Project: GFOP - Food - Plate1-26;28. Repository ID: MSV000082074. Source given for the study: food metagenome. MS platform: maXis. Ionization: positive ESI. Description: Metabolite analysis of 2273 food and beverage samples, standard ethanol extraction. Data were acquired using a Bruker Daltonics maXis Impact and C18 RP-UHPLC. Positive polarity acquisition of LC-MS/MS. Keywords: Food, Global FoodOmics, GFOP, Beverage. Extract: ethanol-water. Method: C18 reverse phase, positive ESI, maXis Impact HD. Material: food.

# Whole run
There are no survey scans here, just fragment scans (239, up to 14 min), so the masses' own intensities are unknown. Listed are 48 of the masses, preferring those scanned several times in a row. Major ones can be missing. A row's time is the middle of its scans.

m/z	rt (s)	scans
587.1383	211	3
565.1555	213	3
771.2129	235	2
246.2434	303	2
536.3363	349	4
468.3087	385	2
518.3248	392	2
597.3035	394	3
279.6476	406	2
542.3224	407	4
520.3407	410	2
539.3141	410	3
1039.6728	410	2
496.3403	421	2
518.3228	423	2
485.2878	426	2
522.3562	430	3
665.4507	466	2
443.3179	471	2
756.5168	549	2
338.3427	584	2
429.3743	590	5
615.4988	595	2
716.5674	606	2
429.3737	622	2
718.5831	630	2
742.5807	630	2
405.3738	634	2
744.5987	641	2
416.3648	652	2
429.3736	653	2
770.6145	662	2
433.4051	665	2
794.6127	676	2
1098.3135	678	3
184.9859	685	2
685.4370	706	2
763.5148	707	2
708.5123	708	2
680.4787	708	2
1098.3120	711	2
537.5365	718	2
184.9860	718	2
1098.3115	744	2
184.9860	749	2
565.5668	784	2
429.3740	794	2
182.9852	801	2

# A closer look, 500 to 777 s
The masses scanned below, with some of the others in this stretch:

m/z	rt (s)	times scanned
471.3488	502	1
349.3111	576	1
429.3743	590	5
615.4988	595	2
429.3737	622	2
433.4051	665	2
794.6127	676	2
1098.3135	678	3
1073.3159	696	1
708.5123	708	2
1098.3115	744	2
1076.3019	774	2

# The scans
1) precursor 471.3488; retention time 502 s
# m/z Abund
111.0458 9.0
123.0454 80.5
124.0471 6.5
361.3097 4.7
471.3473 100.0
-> Ion C30H47O4+, likely [M+H]+ of C30H46O4; structure open. (p = 0.81). Class: Phenols.
Ranked candidates for C30H46O4 [M+H]+:
- 5-[18-(3,5-dihydroxyphenyl)octadecyl]benzene-1,3-diol, Oc1cc(O)cc(CCCCCCCCCCCCCCCCCCc2cc(O)cc(O)c2)c1 (in silico) 0.14
- none of these 0.86
Peak formulas, by exact mass:
- 123.0454 = C7H7O2+
- 361.3097 = C24H41O2+
- 471.3473 = precursor

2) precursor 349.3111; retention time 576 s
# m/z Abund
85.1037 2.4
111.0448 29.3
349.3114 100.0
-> Tentative composition C23H41O2+. (p = 0.86).
Ranked candidates for C23H40O2 [M+H]+:
- 4-heptadecoxyphenol, CCCCCCCCCCCCCCCCCOc1ccc(O)cc1 0.09
- 2-decoxy-4-heptylphenol, CCCCCCCCCCOc1cc(CCCCCCC)ccc1O 0.03
- none of these 0.88
Peak formulas, by exact mass:
- 111.0448 = C6H7O2+
- 349.3114 = precursor

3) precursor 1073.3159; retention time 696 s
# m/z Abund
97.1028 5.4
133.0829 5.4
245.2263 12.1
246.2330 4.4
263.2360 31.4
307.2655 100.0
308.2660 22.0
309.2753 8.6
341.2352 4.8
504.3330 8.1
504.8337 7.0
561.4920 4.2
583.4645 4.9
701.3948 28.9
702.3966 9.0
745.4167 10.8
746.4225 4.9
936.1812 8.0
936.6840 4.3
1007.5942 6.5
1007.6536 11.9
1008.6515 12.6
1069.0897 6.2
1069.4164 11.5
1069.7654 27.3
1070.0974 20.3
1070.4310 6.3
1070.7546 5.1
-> Tentative composition C50H57O26+.

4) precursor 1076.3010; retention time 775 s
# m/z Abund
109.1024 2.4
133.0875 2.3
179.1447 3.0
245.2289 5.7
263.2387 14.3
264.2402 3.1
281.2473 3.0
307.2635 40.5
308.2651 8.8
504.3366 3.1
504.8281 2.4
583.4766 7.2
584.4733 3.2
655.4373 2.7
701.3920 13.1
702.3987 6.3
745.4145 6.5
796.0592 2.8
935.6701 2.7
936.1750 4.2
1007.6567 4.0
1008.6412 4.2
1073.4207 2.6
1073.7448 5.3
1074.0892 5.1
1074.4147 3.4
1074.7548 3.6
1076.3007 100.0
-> Small ions: 133.0875 C6H13O3+, 109.1024 C8H13+.

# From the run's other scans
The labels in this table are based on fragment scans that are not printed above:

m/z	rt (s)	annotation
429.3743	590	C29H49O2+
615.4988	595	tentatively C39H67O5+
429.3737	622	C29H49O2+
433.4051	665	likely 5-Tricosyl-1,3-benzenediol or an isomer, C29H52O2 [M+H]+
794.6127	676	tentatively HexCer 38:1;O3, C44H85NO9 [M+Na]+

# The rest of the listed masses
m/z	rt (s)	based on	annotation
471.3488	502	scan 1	probably C30H46O4 [M+H]+
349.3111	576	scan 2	tentatively C23H41O2+
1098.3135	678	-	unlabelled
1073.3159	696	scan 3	tentatively C50H57O26+
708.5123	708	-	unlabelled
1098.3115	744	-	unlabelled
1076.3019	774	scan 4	unlabelled